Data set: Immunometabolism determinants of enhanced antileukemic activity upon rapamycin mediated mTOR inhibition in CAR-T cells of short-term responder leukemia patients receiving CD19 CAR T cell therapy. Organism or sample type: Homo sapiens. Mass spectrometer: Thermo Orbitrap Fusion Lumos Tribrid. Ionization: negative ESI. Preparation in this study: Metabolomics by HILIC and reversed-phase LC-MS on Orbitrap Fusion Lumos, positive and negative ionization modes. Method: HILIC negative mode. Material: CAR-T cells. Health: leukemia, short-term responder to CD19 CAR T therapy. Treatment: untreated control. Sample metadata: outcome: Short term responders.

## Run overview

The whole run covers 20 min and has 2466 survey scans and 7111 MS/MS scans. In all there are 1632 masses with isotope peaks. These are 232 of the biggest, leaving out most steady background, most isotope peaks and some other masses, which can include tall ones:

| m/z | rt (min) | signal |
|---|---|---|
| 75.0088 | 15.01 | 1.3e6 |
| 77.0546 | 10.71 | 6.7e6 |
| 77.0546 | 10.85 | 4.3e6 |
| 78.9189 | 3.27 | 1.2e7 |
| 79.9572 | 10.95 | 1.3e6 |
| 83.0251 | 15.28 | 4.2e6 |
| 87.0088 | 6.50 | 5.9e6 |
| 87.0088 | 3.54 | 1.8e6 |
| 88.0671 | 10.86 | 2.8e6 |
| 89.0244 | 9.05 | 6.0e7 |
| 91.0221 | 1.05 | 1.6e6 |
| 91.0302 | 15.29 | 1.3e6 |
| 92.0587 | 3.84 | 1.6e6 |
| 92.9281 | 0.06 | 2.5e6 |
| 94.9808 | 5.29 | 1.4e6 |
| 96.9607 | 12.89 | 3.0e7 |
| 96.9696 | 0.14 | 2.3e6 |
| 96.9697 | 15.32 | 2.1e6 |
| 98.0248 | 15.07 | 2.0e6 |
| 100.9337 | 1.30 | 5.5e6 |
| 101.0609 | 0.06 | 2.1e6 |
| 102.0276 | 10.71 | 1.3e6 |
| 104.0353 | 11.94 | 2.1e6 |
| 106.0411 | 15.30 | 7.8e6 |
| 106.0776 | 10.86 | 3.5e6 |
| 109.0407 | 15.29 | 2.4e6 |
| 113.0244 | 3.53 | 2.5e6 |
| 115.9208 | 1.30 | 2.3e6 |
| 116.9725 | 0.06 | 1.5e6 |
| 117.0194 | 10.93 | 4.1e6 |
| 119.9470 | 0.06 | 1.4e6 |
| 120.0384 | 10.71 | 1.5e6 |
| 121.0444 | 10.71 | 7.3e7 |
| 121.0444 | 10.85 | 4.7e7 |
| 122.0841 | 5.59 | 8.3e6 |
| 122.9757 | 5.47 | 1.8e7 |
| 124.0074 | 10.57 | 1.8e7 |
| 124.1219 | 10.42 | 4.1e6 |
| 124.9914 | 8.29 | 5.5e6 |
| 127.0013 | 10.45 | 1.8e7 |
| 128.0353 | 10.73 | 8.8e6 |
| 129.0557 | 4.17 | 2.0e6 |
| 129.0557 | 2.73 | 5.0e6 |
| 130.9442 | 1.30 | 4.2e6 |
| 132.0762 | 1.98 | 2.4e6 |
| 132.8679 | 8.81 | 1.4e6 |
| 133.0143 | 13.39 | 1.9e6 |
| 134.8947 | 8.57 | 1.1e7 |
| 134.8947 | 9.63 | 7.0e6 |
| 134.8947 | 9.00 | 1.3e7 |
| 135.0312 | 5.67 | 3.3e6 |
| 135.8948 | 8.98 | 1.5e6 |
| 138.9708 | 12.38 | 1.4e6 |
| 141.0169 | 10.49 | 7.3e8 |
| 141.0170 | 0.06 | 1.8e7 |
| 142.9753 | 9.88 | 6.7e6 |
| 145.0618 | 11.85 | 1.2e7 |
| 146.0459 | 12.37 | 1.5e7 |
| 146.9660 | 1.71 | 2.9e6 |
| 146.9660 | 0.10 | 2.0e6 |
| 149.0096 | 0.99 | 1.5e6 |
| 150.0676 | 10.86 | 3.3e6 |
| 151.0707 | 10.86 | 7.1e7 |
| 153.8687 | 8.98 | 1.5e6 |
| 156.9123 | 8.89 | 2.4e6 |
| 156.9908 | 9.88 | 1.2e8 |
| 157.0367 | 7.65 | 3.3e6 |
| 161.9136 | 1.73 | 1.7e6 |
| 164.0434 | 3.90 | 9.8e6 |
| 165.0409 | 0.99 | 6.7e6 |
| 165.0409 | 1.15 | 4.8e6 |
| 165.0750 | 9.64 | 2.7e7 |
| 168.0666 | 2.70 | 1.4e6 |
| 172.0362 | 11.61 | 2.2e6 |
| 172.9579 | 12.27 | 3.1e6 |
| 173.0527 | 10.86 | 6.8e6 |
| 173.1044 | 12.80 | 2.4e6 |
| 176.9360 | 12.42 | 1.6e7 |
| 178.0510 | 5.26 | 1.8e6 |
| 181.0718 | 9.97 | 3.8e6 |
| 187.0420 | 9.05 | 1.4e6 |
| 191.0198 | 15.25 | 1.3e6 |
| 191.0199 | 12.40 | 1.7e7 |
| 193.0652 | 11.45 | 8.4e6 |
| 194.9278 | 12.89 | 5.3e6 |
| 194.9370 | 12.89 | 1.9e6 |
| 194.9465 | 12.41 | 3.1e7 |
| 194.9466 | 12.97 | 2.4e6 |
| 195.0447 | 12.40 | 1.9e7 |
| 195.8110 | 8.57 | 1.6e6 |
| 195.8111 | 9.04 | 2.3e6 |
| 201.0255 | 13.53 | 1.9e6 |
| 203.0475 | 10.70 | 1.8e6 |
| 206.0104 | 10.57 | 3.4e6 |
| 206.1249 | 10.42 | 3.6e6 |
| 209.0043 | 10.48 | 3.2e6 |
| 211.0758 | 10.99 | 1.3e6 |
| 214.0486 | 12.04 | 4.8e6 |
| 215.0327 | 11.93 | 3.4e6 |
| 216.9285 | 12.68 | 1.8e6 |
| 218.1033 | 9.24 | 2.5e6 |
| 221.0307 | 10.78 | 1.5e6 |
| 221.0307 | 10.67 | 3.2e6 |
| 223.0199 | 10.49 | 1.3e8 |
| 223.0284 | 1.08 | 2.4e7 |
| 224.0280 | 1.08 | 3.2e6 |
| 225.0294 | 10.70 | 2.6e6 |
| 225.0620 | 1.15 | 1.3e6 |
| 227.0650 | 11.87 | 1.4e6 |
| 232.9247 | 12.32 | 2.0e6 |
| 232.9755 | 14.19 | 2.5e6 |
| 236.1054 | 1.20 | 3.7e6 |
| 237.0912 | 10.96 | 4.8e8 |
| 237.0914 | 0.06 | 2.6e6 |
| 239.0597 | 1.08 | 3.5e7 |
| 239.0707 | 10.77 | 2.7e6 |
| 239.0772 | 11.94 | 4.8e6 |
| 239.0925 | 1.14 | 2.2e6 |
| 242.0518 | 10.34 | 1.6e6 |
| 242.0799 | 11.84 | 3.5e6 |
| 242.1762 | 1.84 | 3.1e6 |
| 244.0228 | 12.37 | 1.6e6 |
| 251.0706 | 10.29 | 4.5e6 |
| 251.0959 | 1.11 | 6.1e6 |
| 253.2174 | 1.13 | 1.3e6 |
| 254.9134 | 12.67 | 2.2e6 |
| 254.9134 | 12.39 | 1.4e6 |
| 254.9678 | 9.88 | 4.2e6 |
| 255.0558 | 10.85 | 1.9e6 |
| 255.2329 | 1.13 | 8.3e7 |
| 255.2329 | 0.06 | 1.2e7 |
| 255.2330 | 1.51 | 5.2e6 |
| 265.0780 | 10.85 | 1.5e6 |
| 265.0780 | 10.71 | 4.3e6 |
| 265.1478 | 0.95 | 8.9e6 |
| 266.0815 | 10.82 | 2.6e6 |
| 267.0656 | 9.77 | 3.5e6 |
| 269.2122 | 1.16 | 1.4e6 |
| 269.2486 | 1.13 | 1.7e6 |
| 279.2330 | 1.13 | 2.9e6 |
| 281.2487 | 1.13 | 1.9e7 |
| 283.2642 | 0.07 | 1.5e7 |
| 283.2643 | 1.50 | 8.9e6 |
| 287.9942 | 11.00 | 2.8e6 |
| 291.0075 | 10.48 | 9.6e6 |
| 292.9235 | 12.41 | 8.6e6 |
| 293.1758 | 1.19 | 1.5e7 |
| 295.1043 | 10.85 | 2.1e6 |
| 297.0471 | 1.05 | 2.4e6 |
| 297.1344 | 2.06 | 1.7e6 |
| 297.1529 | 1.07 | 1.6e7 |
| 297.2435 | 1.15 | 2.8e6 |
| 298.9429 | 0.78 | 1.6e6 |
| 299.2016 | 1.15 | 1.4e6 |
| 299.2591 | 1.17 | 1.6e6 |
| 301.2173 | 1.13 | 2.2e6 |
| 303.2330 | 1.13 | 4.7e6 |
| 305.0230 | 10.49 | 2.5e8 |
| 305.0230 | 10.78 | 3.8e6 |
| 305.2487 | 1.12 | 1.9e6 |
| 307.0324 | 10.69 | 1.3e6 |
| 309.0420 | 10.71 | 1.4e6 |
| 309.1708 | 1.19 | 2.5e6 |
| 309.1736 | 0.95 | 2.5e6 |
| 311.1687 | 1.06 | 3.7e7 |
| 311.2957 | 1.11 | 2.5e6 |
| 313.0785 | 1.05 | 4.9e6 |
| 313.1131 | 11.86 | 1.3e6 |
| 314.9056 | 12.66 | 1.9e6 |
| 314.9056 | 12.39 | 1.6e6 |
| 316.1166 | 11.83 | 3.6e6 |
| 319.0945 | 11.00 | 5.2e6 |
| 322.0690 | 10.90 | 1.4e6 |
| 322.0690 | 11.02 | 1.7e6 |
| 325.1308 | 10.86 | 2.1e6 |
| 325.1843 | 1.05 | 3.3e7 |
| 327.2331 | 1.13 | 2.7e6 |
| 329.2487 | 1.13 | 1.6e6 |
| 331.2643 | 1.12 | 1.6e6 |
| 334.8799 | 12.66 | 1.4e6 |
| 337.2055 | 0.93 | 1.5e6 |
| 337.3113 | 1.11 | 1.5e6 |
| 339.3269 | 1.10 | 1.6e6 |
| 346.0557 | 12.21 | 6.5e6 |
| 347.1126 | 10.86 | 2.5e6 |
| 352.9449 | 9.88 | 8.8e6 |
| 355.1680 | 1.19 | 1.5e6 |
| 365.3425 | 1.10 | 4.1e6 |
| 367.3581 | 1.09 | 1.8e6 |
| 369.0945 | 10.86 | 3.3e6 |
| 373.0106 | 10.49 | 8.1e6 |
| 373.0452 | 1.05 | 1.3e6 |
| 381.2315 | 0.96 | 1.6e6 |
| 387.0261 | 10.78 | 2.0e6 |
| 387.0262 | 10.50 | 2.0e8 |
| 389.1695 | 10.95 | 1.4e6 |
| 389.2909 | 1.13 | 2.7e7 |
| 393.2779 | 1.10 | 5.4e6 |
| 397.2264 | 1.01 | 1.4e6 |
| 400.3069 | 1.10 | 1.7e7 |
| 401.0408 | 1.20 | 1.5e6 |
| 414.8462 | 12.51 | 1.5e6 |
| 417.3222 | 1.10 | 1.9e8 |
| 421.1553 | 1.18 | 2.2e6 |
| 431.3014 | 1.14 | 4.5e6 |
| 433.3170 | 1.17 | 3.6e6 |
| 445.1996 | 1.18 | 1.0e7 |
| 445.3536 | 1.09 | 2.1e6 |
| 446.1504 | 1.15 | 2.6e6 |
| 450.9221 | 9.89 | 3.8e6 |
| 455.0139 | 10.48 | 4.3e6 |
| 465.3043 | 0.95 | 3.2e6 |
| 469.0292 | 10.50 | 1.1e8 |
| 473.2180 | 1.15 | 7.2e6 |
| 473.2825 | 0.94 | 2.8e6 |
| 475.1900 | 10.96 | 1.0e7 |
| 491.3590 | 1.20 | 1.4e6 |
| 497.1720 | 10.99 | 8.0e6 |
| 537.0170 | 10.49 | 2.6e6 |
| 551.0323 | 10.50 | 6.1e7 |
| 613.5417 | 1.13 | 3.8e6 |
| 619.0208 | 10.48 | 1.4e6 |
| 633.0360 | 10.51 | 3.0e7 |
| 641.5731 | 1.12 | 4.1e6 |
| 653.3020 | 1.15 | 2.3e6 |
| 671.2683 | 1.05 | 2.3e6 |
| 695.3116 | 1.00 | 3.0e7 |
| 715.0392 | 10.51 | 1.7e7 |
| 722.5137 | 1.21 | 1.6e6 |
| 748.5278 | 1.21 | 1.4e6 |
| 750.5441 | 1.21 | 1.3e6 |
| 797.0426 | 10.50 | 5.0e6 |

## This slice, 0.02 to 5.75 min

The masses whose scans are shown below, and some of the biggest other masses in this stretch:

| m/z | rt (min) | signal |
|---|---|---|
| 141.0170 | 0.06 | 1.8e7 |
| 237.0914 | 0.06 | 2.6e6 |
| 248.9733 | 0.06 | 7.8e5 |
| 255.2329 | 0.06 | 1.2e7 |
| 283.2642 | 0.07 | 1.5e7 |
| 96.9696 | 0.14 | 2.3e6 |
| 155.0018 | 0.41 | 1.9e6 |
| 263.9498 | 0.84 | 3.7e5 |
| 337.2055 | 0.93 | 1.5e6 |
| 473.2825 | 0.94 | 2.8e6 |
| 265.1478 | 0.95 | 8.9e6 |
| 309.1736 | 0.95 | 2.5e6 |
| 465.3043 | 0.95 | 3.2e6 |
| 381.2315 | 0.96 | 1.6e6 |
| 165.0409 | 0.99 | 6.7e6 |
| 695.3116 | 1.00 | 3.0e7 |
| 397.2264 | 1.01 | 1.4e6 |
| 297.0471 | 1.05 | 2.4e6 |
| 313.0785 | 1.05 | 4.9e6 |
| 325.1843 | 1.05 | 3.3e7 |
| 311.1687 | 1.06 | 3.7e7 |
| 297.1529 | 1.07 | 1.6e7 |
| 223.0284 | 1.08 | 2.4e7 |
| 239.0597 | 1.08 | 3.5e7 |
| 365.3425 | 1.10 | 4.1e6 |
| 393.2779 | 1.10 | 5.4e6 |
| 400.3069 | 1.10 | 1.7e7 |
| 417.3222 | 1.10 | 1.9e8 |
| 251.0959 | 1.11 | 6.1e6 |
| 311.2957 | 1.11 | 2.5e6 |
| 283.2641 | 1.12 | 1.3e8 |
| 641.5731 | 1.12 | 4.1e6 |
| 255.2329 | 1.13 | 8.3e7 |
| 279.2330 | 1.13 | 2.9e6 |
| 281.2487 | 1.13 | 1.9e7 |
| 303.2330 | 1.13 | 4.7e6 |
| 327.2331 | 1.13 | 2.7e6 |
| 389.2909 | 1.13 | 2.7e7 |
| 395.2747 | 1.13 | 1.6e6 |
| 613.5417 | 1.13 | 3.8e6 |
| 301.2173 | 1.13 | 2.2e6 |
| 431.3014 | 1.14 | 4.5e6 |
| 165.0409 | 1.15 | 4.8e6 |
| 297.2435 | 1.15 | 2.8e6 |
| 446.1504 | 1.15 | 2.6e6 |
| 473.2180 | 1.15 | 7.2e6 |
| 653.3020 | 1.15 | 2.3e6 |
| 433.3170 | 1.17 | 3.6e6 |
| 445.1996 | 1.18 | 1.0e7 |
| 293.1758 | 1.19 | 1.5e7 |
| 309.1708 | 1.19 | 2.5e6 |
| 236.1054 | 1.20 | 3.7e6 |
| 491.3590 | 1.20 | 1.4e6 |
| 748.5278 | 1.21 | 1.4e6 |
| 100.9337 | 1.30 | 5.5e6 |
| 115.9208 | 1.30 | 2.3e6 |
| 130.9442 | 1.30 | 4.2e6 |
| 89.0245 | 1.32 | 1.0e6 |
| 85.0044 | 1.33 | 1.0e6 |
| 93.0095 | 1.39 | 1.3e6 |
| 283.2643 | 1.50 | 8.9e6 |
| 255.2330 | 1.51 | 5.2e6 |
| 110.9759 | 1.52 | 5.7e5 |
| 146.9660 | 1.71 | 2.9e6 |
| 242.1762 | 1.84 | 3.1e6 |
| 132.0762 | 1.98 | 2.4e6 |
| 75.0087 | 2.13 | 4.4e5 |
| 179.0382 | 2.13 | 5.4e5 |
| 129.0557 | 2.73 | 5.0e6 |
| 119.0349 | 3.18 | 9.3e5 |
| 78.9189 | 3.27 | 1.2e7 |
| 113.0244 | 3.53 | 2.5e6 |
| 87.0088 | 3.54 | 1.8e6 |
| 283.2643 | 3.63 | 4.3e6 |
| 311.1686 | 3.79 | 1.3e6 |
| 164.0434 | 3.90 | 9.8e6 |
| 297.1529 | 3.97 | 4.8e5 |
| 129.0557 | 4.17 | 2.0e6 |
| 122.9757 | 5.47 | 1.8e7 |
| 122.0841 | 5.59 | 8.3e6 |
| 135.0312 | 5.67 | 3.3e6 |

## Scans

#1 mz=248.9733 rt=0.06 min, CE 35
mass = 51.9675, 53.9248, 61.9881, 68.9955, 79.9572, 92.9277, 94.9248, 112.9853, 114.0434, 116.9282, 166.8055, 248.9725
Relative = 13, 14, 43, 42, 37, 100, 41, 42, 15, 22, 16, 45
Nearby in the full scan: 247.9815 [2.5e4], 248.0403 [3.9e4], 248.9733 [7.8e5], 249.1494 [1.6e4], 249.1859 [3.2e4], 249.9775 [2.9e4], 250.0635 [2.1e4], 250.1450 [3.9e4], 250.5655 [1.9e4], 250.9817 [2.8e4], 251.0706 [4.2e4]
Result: Likely inorganic or metal-containing ion.

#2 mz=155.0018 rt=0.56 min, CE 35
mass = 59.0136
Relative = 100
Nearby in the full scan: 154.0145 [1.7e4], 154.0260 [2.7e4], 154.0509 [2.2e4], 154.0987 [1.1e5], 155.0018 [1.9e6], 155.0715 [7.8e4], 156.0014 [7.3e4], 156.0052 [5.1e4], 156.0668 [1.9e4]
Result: Ion formula probably C3H7O5S-. The call may need more than this one scan.
Structure candidates for C3H8O5S [M-H]-, most likely first:
0.45 LLQ, O=S(=O)(O)CC(O)CO
0.03 2,2-dihydroxypropane-1-sulfonic acid, CC(O)(O)CS(=O)(=O)O
0.52 something else
Peak assignments:
59.0136: C2H3O2- (loss of CH4O3S)

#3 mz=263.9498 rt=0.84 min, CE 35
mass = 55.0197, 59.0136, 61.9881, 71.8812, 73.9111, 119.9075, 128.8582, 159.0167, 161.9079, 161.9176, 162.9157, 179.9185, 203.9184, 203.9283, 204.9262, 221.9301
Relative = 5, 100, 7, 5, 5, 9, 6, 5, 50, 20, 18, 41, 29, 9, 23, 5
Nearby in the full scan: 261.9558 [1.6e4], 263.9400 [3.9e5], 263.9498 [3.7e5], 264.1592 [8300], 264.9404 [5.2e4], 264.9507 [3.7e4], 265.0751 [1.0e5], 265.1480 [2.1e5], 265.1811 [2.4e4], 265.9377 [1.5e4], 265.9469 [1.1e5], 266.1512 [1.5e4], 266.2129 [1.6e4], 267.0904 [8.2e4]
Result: Likely inorganic or metal-containing ion. The spectrum may be mixed.

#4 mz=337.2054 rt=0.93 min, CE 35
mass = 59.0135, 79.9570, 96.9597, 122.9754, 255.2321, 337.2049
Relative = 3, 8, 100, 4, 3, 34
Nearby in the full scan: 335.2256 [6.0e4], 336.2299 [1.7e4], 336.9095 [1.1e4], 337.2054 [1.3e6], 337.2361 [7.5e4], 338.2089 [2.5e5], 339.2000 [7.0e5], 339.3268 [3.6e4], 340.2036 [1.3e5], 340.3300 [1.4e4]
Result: Likely 2-tetradecoxyethyl hydrogen sulfate, CCCCCCCCCCCCCCOCCOS(=O)(=O)O or a close isomer (C16H34O5S, [M-H]-).
Peak assignments:
96.9597: HO4S-
122.9754: C2H3O4S-
337.2049: C16H33O5S- precursor

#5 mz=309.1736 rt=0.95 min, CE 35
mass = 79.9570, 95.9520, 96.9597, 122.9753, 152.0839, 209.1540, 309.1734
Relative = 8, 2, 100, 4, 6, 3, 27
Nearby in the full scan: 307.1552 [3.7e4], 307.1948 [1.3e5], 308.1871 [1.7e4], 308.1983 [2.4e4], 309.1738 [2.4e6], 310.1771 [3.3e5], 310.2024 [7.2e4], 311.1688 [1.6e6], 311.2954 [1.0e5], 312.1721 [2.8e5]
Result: Candidate ion formulas, none certain: C14H29O5S- 0.66. If right, neutral C14H30O5S, [M-H]-. Under C14H29O5S-: assigned ions: 122.9753 C2H3O4S-, 96.9597 HO4S-.

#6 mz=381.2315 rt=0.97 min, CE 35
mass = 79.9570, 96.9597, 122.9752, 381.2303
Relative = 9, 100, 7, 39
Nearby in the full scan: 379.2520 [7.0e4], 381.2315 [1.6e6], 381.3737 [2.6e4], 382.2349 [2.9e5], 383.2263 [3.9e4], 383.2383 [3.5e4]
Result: [M-H]- of C18H38O6S; a weak lead is 2-(2-tetradecoxyethoxy)ethyl hydrogen sulfate, CCCCCCCCCCCCCCOCCOCCOS(=O)(=O)O or something close to it.
Peak assignments:
96.9597: HO4S-
122.9752: C2H3O4S-
381.2303: C18H37O6S- precursor

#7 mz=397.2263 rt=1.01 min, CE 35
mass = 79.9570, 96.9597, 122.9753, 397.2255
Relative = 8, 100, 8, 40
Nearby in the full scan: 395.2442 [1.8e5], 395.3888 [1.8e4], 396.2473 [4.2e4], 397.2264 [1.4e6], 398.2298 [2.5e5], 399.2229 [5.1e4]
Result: [M-H]- of C18H38O7S; a weak lead is 2-[2-(2-dodecoxyethoxy)ethoxy]ethyl hydrogen sulfate, CCCCCCCCCCCCOCCOCCOCCOS(=O)(=O)O or something close to it.
Peak assignments:
96.9597: HO4S-
122.9753: C2H3O4S-
397.2255: C18H37O7S- precursor

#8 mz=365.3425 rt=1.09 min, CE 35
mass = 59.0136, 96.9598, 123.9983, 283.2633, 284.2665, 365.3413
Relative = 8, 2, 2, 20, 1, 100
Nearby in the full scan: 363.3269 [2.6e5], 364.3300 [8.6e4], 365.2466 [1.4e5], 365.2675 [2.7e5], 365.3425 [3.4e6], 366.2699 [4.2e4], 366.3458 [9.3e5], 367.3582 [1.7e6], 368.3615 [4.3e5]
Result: Ion C24H45O2-, likely [M-H]- of C24H46O2; structure open.
Peak assignments:
59.0136: C2H3O2-
283.2633: C18H35O2- (loss of C6H10)
365.3413: C24H45O2- precursor

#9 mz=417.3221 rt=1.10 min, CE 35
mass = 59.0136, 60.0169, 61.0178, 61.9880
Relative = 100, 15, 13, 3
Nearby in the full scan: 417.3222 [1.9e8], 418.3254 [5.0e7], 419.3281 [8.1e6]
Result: Ion formula C23H45O6-; adduct and structure open.
Peak assignments:
59.0136: C2H3O2-

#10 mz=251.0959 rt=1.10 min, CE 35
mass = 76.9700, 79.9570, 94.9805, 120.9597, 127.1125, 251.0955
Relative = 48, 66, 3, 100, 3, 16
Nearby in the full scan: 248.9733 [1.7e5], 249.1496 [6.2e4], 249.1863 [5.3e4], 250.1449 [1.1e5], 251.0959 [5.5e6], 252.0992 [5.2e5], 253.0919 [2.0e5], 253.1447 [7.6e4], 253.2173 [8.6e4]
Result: Ion C10H19O5S-, likely [M-H]- of C10H20O5S; structure open.
Structure candidates for C10H20O5S [M-H]-, most likely first:
0.47 2-octoxy-2-oxoethanesulfonic acid, CCCCCCCCOC(=O)CS(=O)(=O)O
0.06 2-(6-methylheptoxy)-2-oxoethanesulfonic acid, CC(C)CCCCCOC(=O)CS(=O)(=O)O
0.05 CCCCC(CC)COC(=O)CS(=O)(=O)O (in silico)
0.42 something else
Peak assignments:
76.9700: CHO2S-
120.9597: C2HO4S-
251.0955: C10H19O5S- precursor

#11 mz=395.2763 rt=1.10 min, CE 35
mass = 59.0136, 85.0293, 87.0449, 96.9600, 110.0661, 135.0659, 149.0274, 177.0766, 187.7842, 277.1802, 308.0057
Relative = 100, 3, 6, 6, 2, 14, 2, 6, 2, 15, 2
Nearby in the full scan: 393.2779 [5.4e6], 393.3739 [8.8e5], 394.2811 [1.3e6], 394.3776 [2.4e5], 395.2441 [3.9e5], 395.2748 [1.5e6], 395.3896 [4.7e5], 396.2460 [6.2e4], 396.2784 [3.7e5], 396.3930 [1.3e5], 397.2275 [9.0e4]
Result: Small ions: 135.0659 C5H11O4-, 87.0449 C4H7O2-, 59.0136 C2H3O2-.

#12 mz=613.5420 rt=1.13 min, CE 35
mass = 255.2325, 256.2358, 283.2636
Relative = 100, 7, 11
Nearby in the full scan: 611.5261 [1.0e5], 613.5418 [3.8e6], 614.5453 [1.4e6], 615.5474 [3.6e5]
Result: Ion formula C37H73O6-; adduct and structure open.
Peak assignments:
255.2325: C16H31O2-
283.2636: C18H35O2-

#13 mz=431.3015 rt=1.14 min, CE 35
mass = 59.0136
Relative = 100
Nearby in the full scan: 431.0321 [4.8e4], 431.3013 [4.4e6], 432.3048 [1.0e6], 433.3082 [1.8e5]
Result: Ion formula C23H43O7-; adduct and structure open.
Peak assignments:
59.0136: C2H3O2-

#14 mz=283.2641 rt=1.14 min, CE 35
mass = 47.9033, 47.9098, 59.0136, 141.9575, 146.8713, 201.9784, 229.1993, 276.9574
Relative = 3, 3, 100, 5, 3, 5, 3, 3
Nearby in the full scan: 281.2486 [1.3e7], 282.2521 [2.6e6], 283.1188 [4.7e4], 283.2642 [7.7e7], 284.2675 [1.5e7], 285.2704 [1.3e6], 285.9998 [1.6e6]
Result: Ion C18H35O2-, likely [M-H]- of C18H36O2; structure open.
Structure candidates for C18H36O2 [M-H]-, most likely first:
0.19 Palmityl acetate, CCCCCCCCCCCCCCCCOC(C)=O
0.81 something else
Peak assignments:
59.0136: C2H3O2-

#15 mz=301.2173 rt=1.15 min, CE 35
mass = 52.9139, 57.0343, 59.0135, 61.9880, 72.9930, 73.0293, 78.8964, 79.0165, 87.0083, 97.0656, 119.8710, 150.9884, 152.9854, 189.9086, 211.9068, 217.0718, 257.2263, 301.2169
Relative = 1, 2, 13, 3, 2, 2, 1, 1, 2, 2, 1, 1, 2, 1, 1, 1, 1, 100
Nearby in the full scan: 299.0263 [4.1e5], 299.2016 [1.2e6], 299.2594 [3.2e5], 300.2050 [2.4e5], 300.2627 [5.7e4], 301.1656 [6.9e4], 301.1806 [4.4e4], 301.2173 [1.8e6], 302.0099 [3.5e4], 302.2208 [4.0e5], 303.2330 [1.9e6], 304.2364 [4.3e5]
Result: Ion formula C20H29O2-; adduct and structure open.
Peak assignments:
57.0343: C3H5O-
59.0135: C2H3O2-
73.0293: C3H5O2-
97.0656: C6H9O-
257.2263: C19H29- (loss of CO2)
301.2169: C20H29O2- precursor

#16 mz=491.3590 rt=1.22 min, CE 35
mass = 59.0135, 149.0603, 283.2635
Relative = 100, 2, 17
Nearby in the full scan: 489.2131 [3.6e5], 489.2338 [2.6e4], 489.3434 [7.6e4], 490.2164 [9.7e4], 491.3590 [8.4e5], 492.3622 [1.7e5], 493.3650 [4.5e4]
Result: Precursor ion composition C26H51O8-; no structure assigned.
Peak assignments:
59.0135: C2H3O2-
283.2635: C18H35O2-

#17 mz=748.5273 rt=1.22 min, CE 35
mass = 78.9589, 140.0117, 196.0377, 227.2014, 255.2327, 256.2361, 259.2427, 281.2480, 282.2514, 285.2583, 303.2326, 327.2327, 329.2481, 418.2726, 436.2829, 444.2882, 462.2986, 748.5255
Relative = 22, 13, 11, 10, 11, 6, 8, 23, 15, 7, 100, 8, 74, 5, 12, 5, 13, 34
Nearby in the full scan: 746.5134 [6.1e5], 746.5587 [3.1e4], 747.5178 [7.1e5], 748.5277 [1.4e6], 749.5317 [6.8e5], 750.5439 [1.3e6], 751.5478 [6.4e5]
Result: Level 3: C43H76NO7P | [M-H]- | PE O-38:6 or isomer. Sum composition; the individual chains are not resolved.
Peak assignments:
78.9589: O3P-
140.0117: C2H7NO4P-
196.0377: C5H11NO5P-
259.2427: C19H31-
285.2583: C21H33-
303.2326: C20H31O2-
327.2327: C22H31O2-
329.2481: C22H33O2-
436.2829: C21H43NO6P-
462.2986: C23H45NO6P-
748.5255: C43H75NO7P- precursor

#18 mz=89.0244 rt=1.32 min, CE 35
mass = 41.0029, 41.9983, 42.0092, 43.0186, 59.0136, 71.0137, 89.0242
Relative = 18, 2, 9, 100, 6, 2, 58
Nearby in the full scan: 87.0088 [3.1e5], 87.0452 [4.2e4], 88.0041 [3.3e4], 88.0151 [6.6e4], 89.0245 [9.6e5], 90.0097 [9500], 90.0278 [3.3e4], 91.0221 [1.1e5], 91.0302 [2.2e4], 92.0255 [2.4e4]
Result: Ion formula C3H5O3-; adduct and structure open.
Peak assignments:
41.0029: C2HO- (loss of CH4O2)
43.0186: C2H3O- (loss of CH2O2)
59.0136: C2H3O2- (loss of CH2O)
89.0242: C3H5O3- precursor

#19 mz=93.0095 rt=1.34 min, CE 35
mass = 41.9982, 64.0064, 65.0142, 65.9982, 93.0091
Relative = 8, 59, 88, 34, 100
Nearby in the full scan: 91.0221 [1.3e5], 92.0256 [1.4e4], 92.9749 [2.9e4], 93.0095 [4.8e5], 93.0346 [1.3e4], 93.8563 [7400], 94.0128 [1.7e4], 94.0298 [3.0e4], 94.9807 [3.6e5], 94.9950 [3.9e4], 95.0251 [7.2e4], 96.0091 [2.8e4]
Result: Ion C4HN2O-, likely [M-H]- of C4H2N2O; structure open.
Structure candidates for C4H2N2O [M-H]-, most likely first:
0.50 2-(hydroxymethylidene)propanedinitrile, N#CC(C#N)=CO
0.50 something else
Peak assignments:
64.0064: C3N2-•
65.0142: C3HN2- (loss of CO)
65.9982: C3NO- (loss of HCN)
93.0091: C4HN2O- precursor

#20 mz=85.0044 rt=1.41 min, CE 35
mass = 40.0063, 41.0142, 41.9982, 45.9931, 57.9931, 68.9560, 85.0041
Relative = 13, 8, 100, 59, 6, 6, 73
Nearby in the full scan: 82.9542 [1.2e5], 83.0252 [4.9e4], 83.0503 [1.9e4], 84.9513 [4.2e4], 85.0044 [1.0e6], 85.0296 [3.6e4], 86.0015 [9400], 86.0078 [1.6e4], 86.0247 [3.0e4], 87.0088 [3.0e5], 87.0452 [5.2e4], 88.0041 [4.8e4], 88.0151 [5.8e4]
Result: Ion formula C2HN2O2-; adduct and structure open.
Peak assignments:
41.9982: CNO- (loss of HNCO)
57.9931: CNO2- (loss of HCN)
85.0041: C2HN2O2- precursor

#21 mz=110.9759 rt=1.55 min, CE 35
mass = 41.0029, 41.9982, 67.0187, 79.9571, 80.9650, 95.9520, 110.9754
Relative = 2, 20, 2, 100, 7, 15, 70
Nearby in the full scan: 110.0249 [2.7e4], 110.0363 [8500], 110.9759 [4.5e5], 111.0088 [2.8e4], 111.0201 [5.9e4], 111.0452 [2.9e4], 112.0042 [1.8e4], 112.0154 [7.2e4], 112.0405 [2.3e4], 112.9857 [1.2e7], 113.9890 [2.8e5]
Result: [M-H]- of CH4O4S, probably Methyl bisulfate, COS(=O)(=O)O.
Structure candidates for CH4O4S [M-H]-, most likely first:
0.80 Methyl bisulfate, COS(=O)(=O)O
0.20 something else
Peak assignments:
80.9650: HO3S- (loss of CH2O)
110.9754: CH3O4S- precursor

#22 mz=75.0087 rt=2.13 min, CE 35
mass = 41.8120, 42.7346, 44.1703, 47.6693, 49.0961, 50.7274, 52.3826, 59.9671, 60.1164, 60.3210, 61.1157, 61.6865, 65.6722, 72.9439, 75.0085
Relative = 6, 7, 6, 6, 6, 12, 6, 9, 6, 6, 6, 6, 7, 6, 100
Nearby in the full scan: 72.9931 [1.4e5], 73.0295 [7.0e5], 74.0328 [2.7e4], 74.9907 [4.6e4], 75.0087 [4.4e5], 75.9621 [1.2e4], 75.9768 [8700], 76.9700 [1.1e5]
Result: Ion formula probably C2H3O3-. This scan alone may not settle the call.

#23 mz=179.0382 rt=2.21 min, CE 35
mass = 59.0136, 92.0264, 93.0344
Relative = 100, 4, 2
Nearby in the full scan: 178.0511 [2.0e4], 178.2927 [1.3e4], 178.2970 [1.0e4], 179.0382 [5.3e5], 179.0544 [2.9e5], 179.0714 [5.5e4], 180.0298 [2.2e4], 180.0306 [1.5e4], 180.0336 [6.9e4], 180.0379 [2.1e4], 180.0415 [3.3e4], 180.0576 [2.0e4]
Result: Candidate ion formulas, none certain: C6H11O4S- 0.88. If right, neutral C6H12O4S, [M-H]-. Small ions: 59.0136 C2H3O2-.

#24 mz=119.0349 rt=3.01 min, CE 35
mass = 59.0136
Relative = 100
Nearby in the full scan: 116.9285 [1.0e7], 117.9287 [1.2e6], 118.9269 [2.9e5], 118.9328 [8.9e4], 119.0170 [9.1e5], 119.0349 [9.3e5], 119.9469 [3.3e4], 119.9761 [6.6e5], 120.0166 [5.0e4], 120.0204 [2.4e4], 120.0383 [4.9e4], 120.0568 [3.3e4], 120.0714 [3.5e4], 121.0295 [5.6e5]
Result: Ion formula C4H7O4-; adduct and structure open. This ion alone may not settle the call. The spectrum may be mixed.
Peak assignments:
59.0136: C2H3O2- (loss of C2H4O2)

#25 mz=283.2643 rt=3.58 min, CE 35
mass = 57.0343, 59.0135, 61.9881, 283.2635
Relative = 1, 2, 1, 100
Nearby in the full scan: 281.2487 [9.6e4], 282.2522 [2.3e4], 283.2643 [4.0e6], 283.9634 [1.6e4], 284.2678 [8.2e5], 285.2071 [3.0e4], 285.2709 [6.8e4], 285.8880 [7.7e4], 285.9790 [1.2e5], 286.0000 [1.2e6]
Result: Ion formula C18H35O2-; adduct and structure open.
Peak assignments:
57.0343: C3H5O-
59.0135: C2H3O2-
283.2635: C18H35O2- precursor

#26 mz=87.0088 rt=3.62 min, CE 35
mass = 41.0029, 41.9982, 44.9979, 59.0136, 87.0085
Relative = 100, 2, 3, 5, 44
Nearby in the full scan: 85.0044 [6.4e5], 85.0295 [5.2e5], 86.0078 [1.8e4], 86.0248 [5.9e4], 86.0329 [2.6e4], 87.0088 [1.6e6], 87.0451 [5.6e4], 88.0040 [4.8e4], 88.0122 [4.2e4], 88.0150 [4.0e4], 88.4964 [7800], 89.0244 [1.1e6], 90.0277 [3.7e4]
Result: Ion formula C3H3O3-; adduct and structure open.
Peak assignments:
41.0029: C2HO- (loss of CH2O2)
59.0136: C2H3O2- (loss of CO)
87.0085: C3H3O3- precursor

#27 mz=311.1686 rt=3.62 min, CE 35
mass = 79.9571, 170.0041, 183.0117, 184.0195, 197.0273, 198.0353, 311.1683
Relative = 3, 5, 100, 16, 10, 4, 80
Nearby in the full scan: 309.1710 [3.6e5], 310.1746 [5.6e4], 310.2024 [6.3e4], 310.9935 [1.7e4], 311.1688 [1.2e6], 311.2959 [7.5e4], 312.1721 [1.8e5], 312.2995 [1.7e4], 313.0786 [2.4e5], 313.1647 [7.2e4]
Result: Ion C17H27O3S-, likely [M-H]- of C17H28O3S; structure open. Class: Benzene and substituted derivatives.
Structure candidates for C17H28O3S [M-H]-, most likely first:
0.13 4-undecan-3-ylbenzenesulfonic acid, CCCCCCCCC(CC)c1ccc(S(=O)(=O)O)cc1
0.11 4-undecan-6-ylbenzenesulfonic acid, CCCCCC(CCCCC)c1ccc(S(=O)(=O)O)cc1
0.07 C11-LAS, CCCCCCC(CCCC)c1ccc(S(=O)(=O)O)cc1
0.07 4-undecan-2-ylbenzenesulfonic acid, CCCCCCCCCC(C)c1ccc(S(=O)(=O)O)cc1
0.62 something else
Peak assignments:
183.0117: C8H7O3S-
184.0195: C8H8O3S-•
197.0273: C9H9O3S-
311.1683: C17H27O3S- precursor

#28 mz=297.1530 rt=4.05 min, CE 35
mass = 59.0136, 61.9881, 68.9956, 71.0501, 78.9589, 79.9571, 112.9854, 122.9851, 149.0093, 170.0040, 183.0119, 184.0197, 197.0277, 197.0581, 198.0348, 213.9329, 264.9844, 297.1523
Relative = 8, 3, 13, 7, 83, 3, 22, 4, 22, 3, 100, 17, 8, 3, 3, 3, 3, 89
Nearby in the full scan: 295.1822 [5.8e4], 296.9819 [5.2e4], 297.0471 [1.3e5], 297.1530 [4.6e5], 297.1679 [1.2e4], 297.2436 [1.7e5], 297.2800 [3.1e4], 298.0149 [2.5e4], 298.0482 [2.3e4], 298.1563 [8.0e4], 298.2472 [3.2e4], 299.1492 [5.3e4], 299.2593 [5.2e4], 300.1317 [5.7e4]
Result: Ion C16H25O3S-, likely [M-H]- of C16H26O3S; structure open.

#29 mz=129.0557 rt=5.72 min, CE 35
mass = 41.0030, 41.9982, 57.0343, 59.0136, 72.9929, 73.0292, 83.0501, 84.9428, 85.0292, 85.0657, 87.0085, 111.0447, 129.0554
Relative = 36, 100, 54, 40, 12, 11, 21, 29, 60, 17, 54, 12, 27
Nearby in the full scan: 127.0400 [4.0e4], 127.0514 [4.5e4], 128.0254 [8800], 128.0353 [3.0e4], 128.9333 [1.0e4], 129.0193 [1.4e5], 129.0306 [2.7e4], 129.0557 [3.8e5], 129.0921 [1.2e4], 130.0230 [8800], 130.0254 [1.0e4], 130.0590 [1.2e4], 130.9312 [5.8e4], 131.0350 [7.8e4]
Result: Ion formula C6H9O3-; adduct and structure open.
Peak assignments:
41.0030: C2HO- (loss of C4H8O2)
57.0343: C3H5O- (loss of C3H4O2)
59.0136: C2H3O2- (loss of C4H6O)
72.9929: C2HO3- (loss of C4H8)
73.0292: C3H5O2- (loss of C3H4O)
83.0501: C5H7O- (loss of CH2O2)
85.0292: C4H5O2- (loss of C2H4O)
85.0657: C5H9O- (loss of CO2)
87.0085: C3H3O3- (loss of C3H6)
111.0447: C6H7O2- (loss of H2O)
129.0554: C6H9O3- precursor

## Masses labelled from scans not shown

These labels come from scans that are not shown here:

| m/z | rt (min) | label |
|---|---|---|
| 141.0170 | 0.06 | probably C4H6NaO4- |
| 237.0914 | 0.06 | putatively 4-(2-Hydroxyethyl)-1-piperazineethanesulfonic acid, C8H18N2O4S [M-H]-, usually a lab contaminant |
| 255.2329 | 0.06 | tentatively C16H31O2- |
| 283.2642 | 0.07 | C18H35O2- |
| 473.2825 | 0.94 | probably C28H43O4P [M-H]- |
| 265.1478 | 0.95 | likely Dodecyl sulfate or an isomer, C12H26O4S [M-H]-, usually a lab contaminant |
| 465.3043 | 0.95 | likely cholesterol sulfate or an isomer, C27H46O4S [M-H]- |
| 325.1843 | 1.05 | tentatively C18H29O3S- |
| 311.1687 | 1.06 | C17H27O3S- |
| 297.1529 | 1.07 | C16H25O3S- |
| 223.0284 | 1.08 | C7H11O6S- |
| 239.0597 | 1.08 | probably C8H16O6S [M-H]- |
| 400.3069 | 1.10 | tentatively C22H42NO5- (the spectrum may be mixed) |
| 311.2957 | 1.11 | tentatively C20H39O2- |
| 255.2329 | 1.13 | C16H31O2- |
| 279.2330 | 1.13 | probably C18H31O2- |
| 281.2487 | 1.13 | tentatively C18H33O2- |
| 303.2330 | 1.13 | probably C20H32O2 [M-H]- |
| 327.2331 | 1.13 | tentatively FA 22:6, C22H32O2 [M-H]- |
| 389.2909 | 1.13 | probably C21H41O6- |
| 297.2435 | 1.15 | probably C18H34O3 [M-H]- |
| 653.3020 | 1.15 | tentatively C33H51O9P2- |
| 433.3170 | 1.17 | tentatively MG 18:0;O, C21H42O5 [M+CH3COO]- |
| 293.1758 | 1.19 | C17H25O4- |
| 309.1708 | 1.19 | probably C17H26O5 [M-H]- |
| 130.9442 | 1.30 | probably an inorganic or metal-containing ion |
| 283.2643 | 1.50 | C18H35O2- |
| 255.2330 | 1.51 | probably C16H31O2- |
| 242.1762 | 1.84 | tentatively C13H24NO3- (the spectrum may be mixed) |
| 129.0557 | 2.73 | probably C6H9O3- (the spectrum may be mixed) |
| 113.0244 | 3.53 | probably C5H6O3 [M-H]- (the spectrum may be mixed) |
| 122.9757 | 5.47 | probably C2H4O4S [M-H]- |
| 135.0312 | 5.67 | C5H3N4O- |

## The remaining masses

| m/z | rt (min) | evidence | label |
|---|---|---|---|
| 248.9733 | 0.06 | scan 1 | probably an inorganic or metal-containing ion |
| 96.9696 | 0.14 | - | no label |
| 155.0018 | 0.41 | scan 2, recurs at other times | tentatively C3H7O5S- (perhaps background, or a peak's tail) |
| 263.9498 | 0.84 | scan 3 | probably an inorganic or metal-containing ion |
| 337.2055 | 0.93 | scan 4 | likely 2-tetradecoxyethyl hydrogen sulfate or an isomer, C16H34O5S [M-H]-, usually a lab contaminant |
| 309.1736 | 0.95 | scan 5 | no label |
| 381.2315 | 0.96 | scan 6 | tentatively 2-(2-tetradecoxyethoxy)ethyl hydrogen sulfate or an isomer, C18H38O6S [M-H]-, usually a lab contaminant |
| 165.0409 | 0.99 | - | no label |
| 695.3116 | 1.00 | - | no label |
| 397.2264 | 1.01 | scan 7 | tentatively 2-[2-(2-dodecoxyethoxy)ethoxy]ethyl hydrogen sulfate or an isomer, C18H38O7S [M-H]-, usually a lab contaminant |
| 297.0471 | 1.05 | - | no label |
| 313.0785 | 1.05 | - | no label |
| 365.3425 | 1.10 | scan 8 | probably C24H46O2 [M-H]- |
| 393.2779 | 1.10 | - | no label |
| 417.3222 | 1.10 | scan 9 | C23H45O6- |
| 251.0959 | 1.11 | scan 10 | probably C10H20O5S [M-H]- |
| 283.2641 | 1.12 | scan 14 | probably C18H36O2 [M-H]- |
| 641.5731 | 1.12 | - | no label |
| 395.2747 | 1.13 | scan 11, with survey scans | probably an isotope peak of 393.2779 |
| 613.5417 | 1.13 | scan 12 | C37H73O6- |
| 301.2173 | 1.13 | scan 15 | C20H29O2- |
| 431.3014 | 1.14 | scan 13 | C23H43O7- |
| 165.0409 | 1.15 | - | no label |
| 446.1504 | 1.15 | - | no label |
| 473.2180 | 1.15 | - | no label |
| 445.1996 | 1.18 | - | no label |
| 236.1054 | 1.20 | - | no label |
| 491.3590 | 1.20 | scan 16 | C26H51O8- |
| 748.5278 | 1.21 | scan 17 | tentatively PE O-38:6 or an isomer, C43H76NO7P [M-H]- |
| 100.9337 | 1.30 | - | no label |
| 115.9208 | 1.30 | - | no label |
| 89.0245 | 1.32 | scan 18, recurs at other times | C3H5O3- (perhaps background, or a peak's tail) |
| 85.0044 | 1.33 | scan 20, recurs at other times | C2HN2O2- (perhaps background, or a peak's tail) |
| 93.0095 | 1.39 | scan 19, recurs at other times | probably C4H2N2O [M-H]- (perhaps background, or a peak's tail) |
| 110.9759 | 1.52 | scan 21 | likely Methyl bisulfate, CH4O4S [M-H]- |
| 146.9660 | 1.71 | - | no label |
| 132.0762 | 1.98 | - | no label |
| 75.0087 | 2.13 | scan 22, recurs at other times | tentatively C2H3O3- (perhaps background, or a peak's tail) |
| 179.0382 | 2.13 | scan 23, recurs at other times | no label (perhaps background, or a peak's tail) |
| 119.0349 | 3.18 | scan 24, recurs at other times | probably C4H7O4- (the spectrum may be mixed) (perhaps background, or a peak's tail) |
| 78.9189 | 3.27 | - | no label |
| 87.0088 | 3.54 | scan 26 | C3H3O3- |
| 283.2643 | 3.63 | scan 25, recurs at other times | C18H35O2- (perhaps background, or a peak's tail) |
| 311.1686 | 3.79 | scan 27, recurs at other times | probably C17H28O3S [M-H]- (perhaps background, or a peak's tail) |
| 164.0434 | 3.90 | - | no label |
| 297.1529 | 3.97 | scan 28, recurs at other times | probably C16H26O3S [M-H]- (perhaps background, or a peak's tail) |
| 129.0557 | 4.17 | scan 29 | C6H9O3- |
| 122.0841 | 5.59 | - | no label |